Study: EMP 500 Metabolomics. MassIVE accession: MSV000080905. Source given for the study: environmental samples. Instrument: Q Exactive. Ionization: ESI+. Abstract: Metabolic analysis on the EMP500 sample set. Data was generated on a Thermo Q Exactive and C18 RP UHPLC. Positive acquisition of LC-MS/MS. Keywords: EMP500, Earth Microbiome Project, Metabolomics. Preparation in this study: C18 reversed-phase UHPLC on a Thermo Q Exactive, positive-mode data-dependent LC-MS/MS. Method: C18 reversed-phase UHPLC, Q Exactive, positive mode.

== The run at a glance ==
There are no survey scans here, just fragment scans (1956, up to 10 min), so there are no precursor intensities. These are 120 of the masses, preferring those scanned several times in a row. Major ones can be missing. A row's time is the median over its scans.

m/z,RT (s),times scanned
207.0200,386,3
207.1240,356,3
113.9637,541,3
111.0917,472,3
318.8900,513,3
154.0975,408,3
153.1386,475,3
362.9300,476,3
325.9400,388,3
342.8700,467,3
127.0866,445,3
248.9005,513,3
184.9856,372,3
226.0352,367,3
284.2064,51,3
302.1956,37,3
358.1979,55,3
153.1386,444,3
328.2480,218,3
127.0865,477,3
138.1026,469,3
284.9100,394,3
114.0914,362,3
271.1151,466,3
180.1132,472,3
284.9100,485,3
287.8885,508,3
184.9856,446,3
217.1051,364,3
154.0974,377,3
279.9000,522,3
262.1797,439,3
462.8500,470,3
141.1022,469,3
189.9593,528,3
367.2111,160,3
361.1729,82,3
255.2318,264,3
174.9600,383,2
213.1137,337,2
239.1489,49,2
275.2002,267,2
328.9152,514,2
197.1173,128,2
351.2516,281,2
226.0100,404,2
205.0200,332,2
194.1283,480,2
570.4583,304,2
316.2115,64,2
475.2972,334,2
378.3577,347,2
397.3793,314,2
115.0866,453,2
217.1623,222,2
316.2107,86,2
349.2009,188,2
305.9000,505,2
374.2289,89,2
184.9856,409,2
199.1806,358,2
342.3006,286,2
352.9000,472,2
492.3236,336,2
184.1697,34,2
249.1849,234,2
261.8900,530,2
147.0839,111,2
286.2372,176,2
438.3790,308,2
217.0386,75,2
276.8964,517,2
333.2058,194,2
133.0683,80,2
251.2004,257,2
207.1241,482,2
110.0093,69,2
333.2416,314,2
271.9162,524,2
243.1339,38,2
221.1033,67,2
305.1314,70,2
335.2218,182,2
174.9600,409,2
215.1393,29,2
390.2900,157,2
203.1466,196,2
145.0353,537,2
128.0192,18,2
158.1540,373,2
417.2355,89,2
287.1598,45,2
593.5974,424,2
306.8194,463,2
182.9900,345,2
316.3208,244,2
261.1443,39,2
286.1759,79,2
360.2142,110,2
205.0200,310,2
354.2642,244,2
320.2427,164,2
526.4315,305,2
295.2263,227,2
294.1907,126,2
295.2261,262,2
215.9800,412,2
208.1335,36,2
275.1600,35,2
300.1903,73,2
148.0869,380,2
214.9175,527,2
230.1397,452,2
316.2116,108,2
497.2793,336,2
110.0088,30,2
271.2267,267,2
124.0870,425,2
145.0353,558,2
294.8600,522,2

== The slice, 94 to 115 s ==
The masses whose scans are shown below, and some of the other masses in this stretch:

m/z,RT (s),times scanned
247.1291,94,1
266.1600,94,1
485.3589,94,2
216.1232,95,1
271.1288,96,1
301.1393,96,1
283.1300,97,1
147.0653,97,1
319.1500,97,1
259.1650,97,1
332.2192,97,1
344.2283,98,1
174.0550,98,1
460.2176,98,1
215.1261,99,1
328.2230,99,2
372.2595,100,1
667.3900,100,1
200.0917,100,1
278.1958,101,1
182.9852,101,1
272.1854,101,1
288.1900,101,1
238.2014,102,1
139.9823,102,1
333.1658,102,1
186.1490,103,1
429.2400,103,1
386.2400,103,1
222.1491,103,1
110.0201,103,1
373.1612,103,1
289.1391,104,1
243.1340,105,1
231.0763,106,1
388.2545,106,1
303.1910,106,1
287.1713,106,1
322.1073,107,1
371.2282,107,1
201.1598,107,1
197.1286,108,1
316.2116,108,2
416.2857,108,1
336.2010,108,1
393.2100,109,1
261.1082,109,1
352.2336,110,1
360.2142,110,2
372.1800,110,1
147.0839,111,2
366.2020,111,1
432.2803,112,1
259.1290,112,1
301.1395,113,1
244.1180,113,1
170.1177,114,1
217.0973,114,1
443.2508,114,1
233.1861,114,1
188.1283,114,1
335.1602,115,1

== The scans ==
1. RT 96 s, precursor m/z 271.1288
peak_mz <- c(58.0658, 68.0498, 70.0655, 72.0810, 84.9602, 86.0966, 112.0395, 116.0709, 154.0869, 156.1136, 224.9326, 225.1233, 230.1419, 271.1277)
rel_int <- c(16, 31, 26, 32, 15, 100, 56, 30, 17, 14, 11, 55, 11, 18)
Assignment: C12H19N2O5+; most likely C12H18N2O5 as [M+H]+. No structure assigned. (p = 0.98).
Peak formulas, by exact mass:
m/z 58.0658 C3H8N+
m/z 68.0498 C4H6N+
m/z 70.0655 C4H8N+
m/z 72.0810 C4H10N+ loss of C8H9NO5
m/z 86.0966 C5H12N+ loss of C7H7NO5
m/z 112.0395 C5H6NO2+ loss of C7H13NO3
m/z 116.0709 C5H10NO2+ loss of C7H9NO3
m/z 154.0869 C8H12NO2+ loss of C4H7NO3
m/z 225.1233 C11H17N2O3+ loss of CH2O2
m/z 271.1277 precursor

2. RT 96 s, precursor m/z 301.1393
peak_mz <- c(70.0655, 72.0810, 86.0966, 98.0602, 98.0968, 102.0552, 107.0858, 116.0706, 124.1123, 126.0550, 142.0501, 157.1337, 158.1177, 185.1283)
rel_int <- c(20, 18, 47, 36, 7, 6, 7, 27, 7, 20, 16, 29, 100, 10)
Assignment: C13H21N2O6+; most likely C13H20N2O6 as [M+H]+. No structure assigned. (p = 0.79).
Peak formulas, by exact mass:
m/z 70.0655 C4H8N+
m/z 72.0810 C4H10N+
m/z 86.0966 C5H12N+
m/z 98.0602 C5H8NO+
m/z 98.0968 C6H12N+
m/z 102.0552 C4H8NO2+ loss of C9H13NO4
m/z 107.0858 C8H11+ loss of C5H10N2O6
m/z 116.0706 C5H10NO2+ loss of C8H11NO4
m/z 124.1123 C8H14N+ loss of C5H7NO6
m/z 126.0550 C6H8NO2+ loss of C7H13NO4
m/z 142.0501 C6H8NO3+ loss of C7H13NO3
m/z 157.1337 C8H17N2O+ loss of C5H4O5
m/z 158.1177 C8H16NO2+ loss of C5H5NO4
m/z 185.1283 C9H17N2O2+ loss of C4H4O4

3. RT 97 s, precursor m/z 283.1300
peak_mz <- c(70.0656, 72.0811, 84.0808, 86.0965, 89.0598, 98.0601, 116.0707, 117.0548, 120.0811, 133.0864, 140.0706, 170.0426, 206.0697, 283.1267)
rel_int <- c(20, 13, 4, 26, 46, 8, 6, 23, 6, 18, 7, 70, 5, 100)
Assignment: Small ions: 133.0864 C6H13O3+, 120.0811 C8H10N+, 117.0548 C5H9O3+, 116.0707 C5H10NO2+, 89.0598 C4H9O2+, 86.0965 C5H12N+, 84.0808 C5H10N+, 72.0811 C4H10N+, 70.0656 C4H8N+. No formula scored well. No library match.

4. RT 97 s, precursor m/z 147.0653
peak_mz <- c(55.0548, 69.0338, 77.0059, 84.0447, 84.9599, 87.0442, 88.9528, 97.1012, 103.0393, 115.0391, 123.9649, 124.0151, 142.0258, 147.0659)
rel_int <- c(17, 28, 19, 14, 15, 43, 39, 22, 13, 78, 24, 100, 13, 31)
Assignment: Composition C6H11O4+; not identified further.

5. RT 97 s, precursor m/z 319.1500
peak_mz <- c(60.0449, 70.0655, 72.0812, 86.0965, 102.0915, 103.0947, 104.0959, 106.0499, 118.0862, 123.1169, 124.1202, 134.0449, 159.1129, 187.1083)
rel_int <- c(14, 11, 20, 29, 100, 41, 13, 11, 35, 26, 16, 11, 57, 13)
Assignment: Tentative composition C14H19N6O3+. This scan alone may not settle the call. (p = 0.64).
Peak formulas, by exact mass:
m/z 60.0449 C2H6NO+
m/z 70.0655 C4H8N+
m/z 72.0812 C4H10N+
m/z 86.0965 C5H12N+
m/z 102.0915 C5H12NO+
m/z 106.0499 C3H8NO3+
m/z 118.0862 C5H12NO2+
m/z 123.1169 C9H15+ loss of C5H4N6O3
m/z 159.1129 C7H15N2O2+ loss of C7H4N4O
m/z 187.1083 C8H15N2O3+ loss of C6H4N4

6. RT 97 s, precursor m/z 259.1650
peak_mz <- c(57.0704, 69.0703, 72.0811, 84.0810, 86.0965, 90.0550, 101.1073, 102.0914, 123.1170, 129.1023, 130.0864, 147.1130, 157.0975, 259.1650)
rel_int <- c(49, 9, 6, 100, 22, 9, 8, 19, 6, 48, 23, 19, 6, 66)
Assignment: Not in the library, but it fragments like Lys-C5:0 (CCCCC(=O)NC(CCCCN)C(=O)O) offset by +27.9949 = +CO. Likely C12H22N2O4, observed as [M+H]+. The scaffold is a hypothesis.
Peak formulas, by exact mass:
m/z 57.0704 C4H9+
m/z 69.0703 C5H9+ loss of C7H14N2O4
m/z 72.0811 C4H10N+ loss of C8H13NO4
m/z 84.0810 C5H10N+ loss of C7H13NO4
m/z 86.0965 C5H12N+ loss of C7H11NO4
m/z 101.1073 C5H13N2+ loss of C7H10O4
m/z 102.0914 C5H12NO+ loss of C7H11NO3
m/z 129.1023 C6H13N2O+ loss of C6H10O3
m/z 130.0864 C6H12NO2+ loss of C6H11NO2
m/z 147.1130 C6H15N2O2+ loss of C6H8O2
m/z 157.0975 C7H13N2O2+ loss of C5H10O2
m/z 259.1650 precursor

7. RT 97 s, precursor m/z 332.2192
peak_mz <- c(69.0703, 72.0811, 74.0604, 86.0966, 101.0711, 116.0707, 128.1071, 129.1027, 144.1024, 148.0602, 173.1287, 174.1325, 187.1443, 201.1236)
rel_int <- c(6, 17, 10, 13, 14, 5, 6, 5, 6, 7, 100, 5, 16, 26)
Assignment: C15H30N3O5+; most likely C15H29N3O5 as [M+H]+. No structure assigned. (p = 0.96).
Peak formulas, by exact mass:
m/z 69.0703 C5H9+
m/z 72.0811 C4H10N+
m/z 74.0604 C3H8NO+
m/z 86.0966 C5H12N+
m/z 101.0711 C4H9N2O+
m/z 116.0707 C5H10NO2+
m/z 128.1071 C7H14NO+
m/z 129.1027 C6H13N2O+
m/z 144.1024 C7H14NO2+ loss of C8H16N2O3
m/z 148.0602 C5H10NO4+ loss of C10H20N2O
m/z 173.1287 C8H17N2O2+ loss of C7H13NO3
m/z 187.1443 C9H19N2O2+ loss of C6H11NO3
m/z 201.1236 C9H17N2O3+ loss of C6H13NO2
Candidates for C15H29N3O5 [M+H]+, with the chance of each:
Thr-Val-Ile, CCC(C)C(NC(=O)C(NC(=O)C(N)C(C)O)C(C)C)C(=O)O 0.19
Thr-Val-Leu, CC(C)CC(NC(=O)C(NC(=O)C(N)C(C)O)C(C)C)C(=O)O 0.17
none of these 0.64

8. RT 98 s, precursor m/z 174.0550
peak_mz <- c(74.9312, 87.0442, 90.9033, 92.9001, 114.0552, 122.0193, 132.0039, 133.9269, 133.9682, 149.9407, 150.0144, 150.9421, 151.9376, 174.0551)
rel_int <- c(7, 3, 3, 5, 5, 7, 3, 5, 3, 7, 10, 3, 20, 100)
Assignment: Composition C10H8NO2+; not identified further. This scan alone may not settle the call.

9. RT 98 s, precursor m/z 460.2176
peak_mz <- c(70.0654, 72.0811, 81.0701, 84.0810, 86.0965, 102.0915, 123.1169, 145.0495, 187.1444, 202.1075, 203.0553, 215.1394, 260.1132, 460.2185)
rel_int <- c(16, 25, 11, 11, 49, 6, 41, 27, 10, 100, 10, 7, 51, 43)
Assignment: Tentative composition C25H31N3NaO4+. This scan alone may not settle the call. (p = 0.54).
Peak formulas, by exact mass:
m/z 70.0654 C4H8N+
m/z 72.0811 C4H10N+
m/z 81.0701 C6H9+
m/z 84.0810 C5H10N+
m/z 86.0965 C5H12N+
m/z 102.0915 C5H12NO+
m/z 123.1169 C9H15+
m/z 145.0495 C6H9O4+
m/z 187.1444 C9H19N2O2+
m/z 202.1075 C9H16NO4+
m/z 215.1394 C10H19N2O3+
m/z 260.1132 C12H17N2NaO3+•
m/z 460.2185 precursor
Candidates for C25H31N3O4 [M+Na]+, with the chance of each:
Dicoumaroyl Spermidine, O=C(C=Cc1ccc(O)cc1)NCCCCNCCCNC(=O)C=Cc1ccc(O)cc1 0.06
O=C1CC(c2ccc(O)cc2)NCCCN(C(=O)C=Cc2ccc(O)cc2)CCCCN1 0.06
Lunarine, O=C1CCC23C=CC(=O)NCCCCNCCCNC(=O)C=Cc4ccc(c2c4)OC3C1 0.03
none of these 0.85

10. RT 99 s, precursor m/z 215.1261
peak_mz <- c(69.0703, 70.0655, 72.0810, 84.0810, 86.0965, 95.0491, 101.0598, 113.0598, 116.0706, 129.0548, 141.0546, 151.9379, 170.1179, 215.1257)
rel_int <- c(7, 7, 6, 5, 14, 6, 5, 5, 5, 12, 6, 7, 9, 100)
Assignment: Small ions: 86.0965 C5H12N+, 84.0810 C5H10N+, 72.0810 C4H10N+, 70.0655 C4H8N+. No formula scored well. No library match.

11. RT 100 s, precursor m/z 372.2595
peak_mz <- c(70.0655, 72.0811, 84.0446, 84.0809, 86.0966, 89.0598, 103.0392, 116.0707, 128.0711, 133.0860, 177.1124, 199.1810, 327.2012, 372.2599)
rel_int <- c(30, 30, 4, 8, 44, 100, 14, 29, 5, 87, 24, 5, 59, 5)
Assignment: Tentative composition C16H38NO8+. (p = 0.87).
Peak formulas, by exact mass:
m/z 89.0598 C4H9O2+
m/z 103.0392 C4H7O3+
m/z 133.0860 C6H13O3+
m/z 177.1124 C8H17O4+
m/z 327.2012 C14H31O8+ loss of C2H7N
m/z 372.2599 precursor

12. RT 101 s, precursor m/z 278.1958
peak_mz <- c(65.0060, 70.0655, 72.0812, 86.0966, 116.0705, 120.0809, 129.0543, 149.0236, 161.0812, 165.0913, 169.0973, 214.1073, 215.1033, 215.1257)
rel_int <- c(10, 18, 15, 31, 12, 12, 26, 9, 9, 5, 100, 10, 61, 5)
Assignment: Composition C13H28NO5+; not identified further. This scan alone may not settle the call. Some main peaks are unassigned, so the spectrum may be mixed.

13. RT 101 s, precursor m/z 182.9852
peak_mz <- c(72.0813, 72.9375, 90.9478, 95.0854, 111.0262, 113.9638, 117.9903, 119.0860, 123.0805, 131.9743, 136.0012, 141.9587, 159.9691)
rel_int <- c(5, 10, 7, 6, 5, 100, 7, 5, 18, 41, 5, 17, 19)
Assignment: Reads as inorganic or metal-containing ion. (p = 0.80)

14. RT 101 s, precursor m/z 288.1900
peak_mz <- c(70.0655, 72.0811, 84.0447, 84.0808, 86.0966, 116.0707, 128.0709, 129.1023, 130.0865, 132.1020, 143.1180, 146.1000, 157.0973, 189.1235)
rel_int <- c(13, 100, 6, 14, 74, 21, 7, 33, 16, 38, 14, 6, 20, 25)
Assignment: C13H26N3O4+; most likely C13H25N3O4 as [M+H]+. No structure assigned. (p = 0.97). Class: Polypeptides.
Peak formulas, by exact mass:
m/z 70.0655 C4H8N+
m/z 72.0811 C4H10N+
m/z 84.0447 C4H6NO+
m/z 84.0808 C5H10N+
m/z 86.0966 C5H12N+
m/z 116.0707 C5H10NO2+ loss of C8H16N2O2
m/z 128.0709 C6H10NO2+ loss of C7H16N2O2
m/z 129.1023 C6H13N2O+ loss of C7H13NO3
m/z 130.0865 C6H12NO2+ loss of C7H14N2O2
m/z 132.1020 C6H14NO2+ loss of C7H12N2O2
m/z 143.1180 C7H15N2O+ loss of C6H11NO3
m/z 157.0973 C7H13N2O2+ loss of C6H13NO2
m/z 189.1235 C8H17N2O3+ loss of C5H9NO
Candidates for C13H25N3O4 [M+H]+, with the chance of each:
Val-Gly-Ile, CCC(C)C(NC(=O)CNC(=O)C(N)C(C)C)C(=O)O 0.36
Val-Gly-Leu, CC(C)CC(NC(=O)CNC(=O)C(N)C(C)C)C(=O)O 0.09
none of these 0.55

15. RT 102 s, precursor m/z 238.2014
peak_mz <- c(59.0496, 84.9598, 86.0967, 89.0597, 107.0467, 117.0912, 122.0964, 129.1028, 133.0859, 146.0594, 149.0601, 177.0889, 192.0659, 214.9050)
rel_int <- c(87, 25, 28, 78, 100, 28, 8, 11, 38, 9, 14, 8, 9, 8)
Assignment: Tentative composition C11H28NO4+. This scan alone may not settle the call. (p = 0.77).
Peak formulas, by exact mass:
m/z 59.0496 C3H7O+
m/z 86.0967 C5H12N+
m/z 89.0597 C4H9O2+
m/z 117.0912 C6H13O2+
m/z 122.0964 C8H12N+

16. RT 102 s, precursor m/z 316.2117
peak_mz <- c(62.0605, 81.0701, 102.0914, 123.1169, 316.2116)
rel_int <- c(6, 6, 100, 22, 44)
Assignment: C16H30NO5+; most likely C16H29NO5 as [M+H]+. No structure assigned. (p = 0.90). Class: Fatty Acyls.
Peak formulas, by exact mass:
m/z 62.0605 C2H8NO+
m/z 81.0701 C6H9+
m/z 102.0914 C5H12NO+
m/z 123.1169 C9H15+ loss of C7H15NO5
m/z 316.2116 precursor
Candidates for C16H29NO5 [M+H]+, with the chance of each:
COC(=O)CCC(=O)OCCN1C(C)(C)CC(O)CC1(C)C 0.11
CC1(C)CC(OC(=O)CCCC(=O)O)CC(C)(C)N1CCO (in silico) 0.03
COC(=O)CCC(=O)OC1CC(C)(C)N(CCO)C(C)(C)C1 (in silico) 0.03
none of these 0.83

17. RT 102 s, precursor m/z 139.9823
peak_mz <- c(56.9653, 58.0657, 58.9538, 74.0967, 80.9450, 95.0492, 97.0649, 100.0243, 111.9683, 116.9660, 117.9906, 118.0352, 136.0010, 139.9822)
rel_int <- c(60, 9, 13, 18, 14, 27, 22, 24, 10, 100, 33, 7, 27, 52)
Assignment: Reads as inorganic or metal-containing ion. This scan alone may not settle the call. (p = 0.78)

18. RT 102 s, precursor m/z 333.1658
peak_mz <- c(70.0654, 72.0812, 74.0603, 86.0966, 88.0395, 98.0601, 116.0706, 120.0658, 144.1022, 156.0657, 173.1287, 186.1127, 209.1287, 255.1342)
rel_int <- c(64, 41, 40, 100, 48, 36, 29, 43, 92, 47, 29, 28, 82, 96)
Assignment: C14H25N2O7+; most likely C14H24N2O7 as [M+H]+. No structure assigned. (p = 0.71). Class: Carboxylic acids and derivatives.
Peak formulas, by exact mass:
m/z 70.0654 C4H8N+
m/z 72.0812 C4H10N+
m/z 74.0603 C3H8NO+
m/z 86.0966 C5H12N+
m/z 88.0395 C3H6NO2+
m/z 98.0601 C5H8NO+
m/z 116.0706 C5H10NO2+
m/z 120.0658 C4H10NO3+
m/z 144.1022 C7H14NO2+ loss of C7H11NO5
m/z 156.0657 C7H10NO3+ loss of C7H15NO4
m/z 173.1287 C8H17N2O2+ loss of C6H8O5
m/z 186.1127 C9H16NO3+ loss of C5H9NO4
m/z 209.1287 C11H17N2O2+ loss of C3H8O5
m/z 255.1342 C12H19N2O4+ loss of C2H6O3

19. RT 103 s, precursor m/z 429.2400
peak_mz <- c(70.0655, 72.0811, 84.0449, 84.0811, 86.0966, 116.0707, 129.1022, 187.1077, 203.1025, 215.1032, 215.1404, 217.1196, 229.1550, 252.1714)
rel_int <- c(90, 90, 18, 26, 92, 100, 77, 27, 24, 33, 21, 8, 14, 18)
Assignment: Small ions: 116.0707 C5H10NO2+, 86.0966 C5H12N+, 84.0811 C5H10N+, 84.0449 C4H6NO+, 72.0811 C4H10N+, 70.0655 C4H8N+. Formula candidates: C24H33N2O5+ 0.11. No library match.

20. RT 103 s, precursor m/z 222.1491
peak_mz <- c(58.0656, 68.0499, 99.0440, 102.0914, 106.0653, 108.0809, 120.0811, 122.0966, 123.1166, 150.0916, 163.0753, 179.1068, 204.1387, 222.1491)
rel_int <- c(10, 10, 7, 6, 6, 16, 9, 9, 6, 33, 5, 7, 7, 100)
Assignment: Composition C13H20NO2+; not identified further. (p = 1.00).
Peak formulas, by exact mass:
m/z 58.0656 C3H8N+ loss of C10H12O2
m/z 68.0499 C4H6N+ loss of C9H14O2
m/z 99.0440 C5H7O2+ loss of C8H13N
m/z 102.0914 C5H12NO+ loss of C8H8O
m/z 106.0653 C7H8N+ loss of C6H12O2
m/z 108.0809 C7H10N+ loss of C6H10O2
m/z 120.0811 C8H10N+ loss of C5H10O2
m/z 122.0966 C8H12N+ loss of C5H8O2
m/z 123.1166 C9H15+ loss of C4H5NO2
m/z 150.0916 C9H12NO+ loss of C4H8O
m/z 163.0753 C10H11O2+ loss of C3H9N
m/z 179.1068 C11H15O2+ loss of C2H5N
m/z 204.1387 C13H18NO+ loss of H2O
m/z 222.1491 precursor

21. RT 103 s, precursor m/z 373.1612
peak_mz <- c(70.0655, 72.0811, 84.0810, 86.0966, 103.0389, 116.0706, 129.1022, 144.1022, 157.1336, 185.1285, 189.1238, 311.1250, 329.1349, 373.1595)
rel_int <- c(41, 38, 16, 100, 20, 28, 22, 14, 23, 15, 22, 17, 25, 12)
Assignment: Formula candidates: C16H25N2O8+ 0.68; C17H29N2O3S2+ 0.09. If right, neutral C16H24N2O8, [M+H]+. Under C16H25N2O8+: assigned ions: 329.1349 C14H21N2O7+, 311.1250 C14H19N2O6+, 189.1238 C8H17N2O3+, 185.1285 C9H17N2O2+, 157.1336 C8H17N2O+, 144.1022 C7H14NO2+, 129.1022 C6H13N2O+, 116.0706 C5H10NO2+, 103.0389 C4H7O3+, 86.0966 C5H12N+, 84.0810 C5H10N+, 72.0811 C4H10N+, 70.0655 C4H8N+. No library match.

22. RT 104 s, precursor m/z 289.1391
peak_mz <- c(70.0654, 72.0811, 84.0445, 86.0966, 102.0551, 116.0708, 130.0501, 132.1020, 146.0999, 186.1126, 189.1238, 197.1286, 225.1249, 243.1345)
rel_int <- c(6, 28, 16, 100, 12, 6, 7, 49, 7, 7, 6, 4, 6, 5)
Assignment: C12H21N2O6+; most likely C12H20N2O6 as [M+H]+. No structure assigned. (p = 0.94).
Peak formulas, by exact mass:
m/z 70.0654 C4H8N+
m/z 72.0811 C4H10N+
m/z 84.0445 C4H6NO+
m/z 86.0966 C5H12N+
m/z 102.0551 C4H8NO2+ loss of C8H13NO4
m/z 116.0708 C5H10NO2+ loss of C7H11NO4
m/z 130.0501 C5H8NO3+ loss of C7H13NO3
m/z 132.1020 C6H14NO2+ loss of C6H7NO4
m/z 186.1126 C9H16NO3+ loss of C3H5NO3
m/z 189.1238 C8H17N2O3+ loss of C4H4O3
m/z 197.1286 C10H17N2O2+ loss of C2H4O4
m/z 225.1249 C11H17N2O3+ loss of CH2O2 + H2O
m/z 243.1345 C11H19N2O4+ loss of CH2O2
Candidates for C12H20N2O6 [M+H]+, with the chance of each:
CCC(C)C(NC(=O)CNC(=O)CCC(=O)O)C(=O)O (in silico) 0.15
none of these 0.85

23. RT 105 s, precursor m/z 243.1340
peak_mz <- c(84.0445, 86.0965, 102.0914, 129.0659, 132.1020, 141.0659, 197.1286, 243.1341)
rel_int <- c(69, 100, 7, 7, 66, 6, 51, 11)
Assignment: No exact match. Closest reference: Pyroglutamylvaline, CC(C)C(NC(=O)C1CCC(=O)N1)C(=O)O ([M+H]+ 229.1183), shifted by +14.0157 (+CH2). Formula C11H18N2O4, [M+H]+. Probably one more CH2 (methylated form or homolog); the site is not known. The formula is firmer than the structure.
Peak formulas, by exact mass:
m/z 84.0445 C4H6NO+ loss of C7H13NO3
m/z 86.0965 C5H12N+ loss of C6H7NO4
m/z 129.0659 C5H9N2O2+ loss of C6H10O2
m/z 132.1020 C6H14NO2+ loss of C5H5NO2
m/z 197.1286 C10H17N2O2+ loss of CH2O2
m/z 243.1341 precursor

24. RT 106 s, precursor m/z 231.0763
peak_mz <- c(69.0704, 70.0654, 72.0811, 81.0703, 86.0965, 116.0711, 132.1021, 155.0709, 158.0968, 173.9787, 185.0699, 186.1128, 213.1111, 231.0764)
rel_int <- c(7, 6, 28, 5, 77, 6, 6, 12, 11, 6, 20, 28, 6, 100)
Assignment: Tentative composition C12H11N2O3+. This ion alone may not settle the call.

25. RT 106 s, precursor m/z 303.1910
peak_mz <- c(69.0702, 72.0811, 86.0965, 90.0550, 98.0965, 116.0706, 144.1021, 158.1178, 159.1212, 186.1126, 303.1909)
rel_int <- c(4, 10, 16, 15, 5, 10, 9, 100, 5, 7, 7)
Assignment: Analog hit: H-Pro-Val-OH | CC(C)C(NC(=O)C1CCCN1)C(=O)O | [M+H]+ | delta +88.0524 | +C4H8O2. Formula C14H26N2O5, [M+H]+. The scaffold is a hypothesis.
Peak formulas, by exact mass:
m/z 69.0702 C5H9+
m/z 72.0811 C4H10N+
m/z 86.0965 C5H12N+
m/z 116.0706 C5H10NO2+ loss of C9H17NO3
m/z 158.1178 C8H16NO2+ loss of C6H11NO3
m/z 303.1909 precursor

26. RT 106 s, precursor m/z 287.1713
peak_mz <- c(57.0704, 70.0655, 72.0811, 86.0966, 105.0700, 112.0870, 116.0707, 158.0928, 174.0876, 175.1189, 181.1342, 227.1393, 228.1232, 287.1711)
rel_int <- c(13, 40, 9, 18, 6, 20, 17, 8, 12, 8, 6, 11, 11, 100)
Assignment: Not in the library, but it fragments like Arg-C5:0 (CCCCC(=O)NC(CCCNC(=N)N)C(=O)O) offset by +27.9949 = +CO. Ion C12H23N4O4+, neutral C12H22N4O4. Treat the relationship as a lead only.
Peak formulas, by exact mass:
m/z 57.0704 C4H9+
m/z 70.0655 C4H8N+
m/z 72.0811 C4H10N+
m/z 112.0870 C5H10N3+ loss of C7H13NO4
m/z 116.0707 C5H10NO2+ loss of C7H13N3O2
m/z 158.0928 C6H12N3O2+ loss of C6H11NO2
m/z 175.1189 C6H15N4O2+ loss of C6H8O2
m/z 181.1342 C10H17N2O+ loss of C2H6N2O3
m/z 227.1393 C11H19N2O3+ loss of CH4N2O
m/z 228.1232 C11H18NO4+ loss of CH5N3
m/z 287.1711 precursor

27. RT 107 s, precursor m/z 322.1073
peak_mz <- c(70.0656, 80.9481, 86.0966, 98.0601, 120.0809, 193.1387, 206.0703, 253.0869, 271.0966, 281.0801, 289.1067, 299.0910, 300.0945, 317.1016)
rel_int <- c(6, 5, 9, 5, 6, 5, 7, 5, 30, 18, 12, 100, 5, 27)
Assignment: Reads as metal adduct ion. (p = 0.56)

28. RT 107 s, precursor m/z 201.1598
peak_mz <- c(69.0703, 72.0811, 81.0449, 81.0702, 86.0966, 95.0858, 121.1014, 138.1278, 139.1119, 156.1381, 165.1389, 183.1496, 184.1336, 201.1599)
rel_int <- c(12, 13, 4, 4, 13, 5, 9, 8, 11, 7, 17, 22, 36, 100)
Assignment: Composition C10H21N2O2+; not identified further. (p = 0.91).
Peak formulas, by exact mass:
m/z 69.0703 C5H9+ loss of C5H12N2O2
m/z 72.0811 C4H10N+ loss of C6H11NO2
m/z 81.0449 C4H5N2+
m/z 81.0702 C6H9+ loss of C4H12N2O2
m/z 86.0966 C5H12N+ loss of C5H9NO2
m/z 95.0858 C7H11+ loss of C3H10N2O2
m/z 121.1014 C9H13+
m/z 138.1278 C9H16N+ loss of CH5NO2
m/z 139.1119 C9H15O+ loss of CH6N2O
m/z 156.1381 C9H18NO+ loss of CH3NO
m/z 165.1389 C10H17N2+ loss of 2 H2O
m/z 183.1496 C10H19N2O+ loss of H2O
m/z 184.1336 C10H18NO2+ loss of NH3
m/z 201.1599 precursor

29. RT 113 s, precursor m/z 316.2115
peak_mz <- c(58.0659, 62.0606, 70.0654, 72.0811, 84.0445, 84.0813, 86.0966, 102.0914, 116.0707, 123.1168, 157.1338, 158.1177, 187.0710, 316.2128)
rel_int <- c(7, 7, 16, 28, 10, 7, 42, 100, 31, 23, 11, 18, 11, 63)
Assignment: C16H30NO5+; most likely C16H29NO5 as [M+H]+. No structure assigned. This scan alone may not settle the call. (p = 0.91).
Peak formulas, by exact mass:
m/z 58.0659 C3H8N+
m/z 62.0606 C2H8NO+
m/z 70.0654 C4H8N+
m/z 72.0811 C4H10N+
m/z 84.0445 C4H6NO+
m/z 84.0813 C5H10N+
m/z 86.0966 C5H12N+
m/z 102.0914 C5H12NO+
m/z 116.0707 C5H10NO2+
m/z 123.1168 C9H15+ loss of C7H15NO5
m/z 158.1177 C8H16NO2+ loss of C8H14O3
m/z 316.2128 precursor
Candidates for C16H29NO5 [M+H]+, with the chance of each:
COC(=O)CCC(=O)OCCN1C(C)(C)CC(O)CC1(C)C 0.45
C=C(CC(=O)OC)OOCCN1C(C)(C)CC(O)CC1(C)C 0.05
none of these 0.50

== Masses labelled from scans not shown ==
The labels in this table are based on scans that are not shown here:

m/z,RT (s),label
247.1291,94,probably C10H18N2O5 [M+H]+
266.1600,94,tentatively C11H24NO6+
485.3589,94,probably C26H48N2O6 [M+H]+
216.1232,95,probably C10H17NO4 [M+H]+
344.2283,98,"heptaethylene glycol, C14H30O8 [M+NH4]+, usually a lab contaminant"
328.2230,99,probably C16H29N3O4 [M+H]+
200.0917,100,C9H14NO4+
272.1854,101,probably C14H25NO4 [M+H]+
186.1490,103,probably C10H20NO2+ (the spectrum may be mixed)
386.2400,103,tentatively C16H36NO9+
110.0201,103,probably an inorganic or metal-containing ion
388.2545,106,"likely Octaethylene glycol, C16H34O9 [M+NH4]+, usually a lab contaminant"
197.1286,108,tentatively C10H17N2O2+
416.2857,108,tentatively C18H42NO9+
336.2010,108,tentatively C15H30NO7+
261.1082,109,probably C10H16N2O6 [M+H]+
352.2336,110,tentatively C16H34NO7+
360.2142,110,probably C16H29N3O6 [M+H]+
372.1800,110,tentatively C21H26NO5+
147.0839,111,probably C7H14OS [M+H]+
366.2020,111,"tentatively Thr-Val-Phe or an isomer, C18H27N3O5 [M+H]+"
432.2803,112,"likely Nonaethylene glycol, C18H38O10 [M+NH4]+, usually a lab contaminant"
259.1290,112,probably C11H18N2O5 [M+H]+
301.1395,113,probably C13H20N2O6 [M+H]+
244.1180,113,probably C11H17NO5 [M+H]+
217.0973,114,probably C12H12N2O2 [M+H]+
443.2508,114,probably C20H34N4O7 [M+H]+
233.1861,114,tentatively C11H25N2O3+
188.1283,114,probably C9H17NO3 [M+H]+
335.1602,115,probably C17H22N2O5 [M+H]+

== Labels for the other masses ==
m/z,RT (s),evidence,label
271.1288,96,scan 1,probably C12H18N2O5 [M+H]+
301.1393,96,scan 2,probably C13H20N2O6 [M+H]+
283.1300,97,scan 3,unassigned
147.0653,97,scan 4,probably C6H11O4+
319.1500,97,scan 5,tentatively C14H19N6O3+
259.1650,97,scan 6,probably C12H22N2O4 [M+H]+
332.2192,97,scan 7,probably C15H29N3O5 [M+H]+
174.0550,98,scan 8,probably C10H8NO2+
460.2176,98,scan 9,tentatively C25H31N3NaO4+
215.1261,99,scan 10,unassigned
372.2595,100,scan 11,tentatively C16H38NO8+
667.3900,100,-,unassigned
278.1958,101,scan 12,probably C13H28NO5+ (the spectrum may be mixed)
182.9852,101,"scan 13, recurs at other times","probably an inorganic or metal-containing ion (perhaps background, or a peak's tail)"
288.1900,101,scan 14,probably C13H25N3O4 [M+H]+
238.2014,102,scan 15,tentatively C11H28NO4+
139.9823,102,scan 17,probably an inorganic or metal-containing ion
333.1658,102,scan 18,probably C14H24N2O7 [M+H]+
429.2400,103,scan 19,unassigned
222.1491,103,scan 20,C13H20NO2+
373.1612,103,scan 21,unassigned
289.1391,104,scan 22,probably C12H20N2O6 [M+H]+
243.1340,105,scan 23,probably C11H18N2O4 [M+H]+
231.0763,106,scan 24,tentatively C12H11N2O3+
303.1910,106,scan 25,probably C14H26N2O5 [M+H]+
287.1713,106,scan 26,C12H23N4O4+
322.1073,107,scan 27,probably a metal adduct ion
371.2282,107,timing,"probably [M+H]+ of the molecule that gives 388.2545 (likely Octaethylene glycol), usually a lab contaminant"
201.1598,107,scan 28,C10H21N2O2+
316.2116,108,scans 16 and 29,probably C16H29NO5 [M+H]+
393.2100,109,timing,"probably [M+Na]+ of the molecule that gives 388.2545 (likely Octaethylene glycol), usually a lab contaminant"
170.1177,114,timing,probably [M+H-H2O]+ of the molecule that gives 188.1283 (C9H17NO3)

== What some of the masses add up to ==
- At 106 s, 3 masses probably come from one molecule, likely Octaethylene glycol (C16H34O9), usually a lab contaminant: 388.2545 [M+NH4]+, 371.2282 [M+H]+ and 393.2100 [M+Na]+.
- At 114 s, 2 masses probably come from one molecule, C9H17NO3: 188.1283 [M+H]+ and 170.1177 [M+H-H2O]+.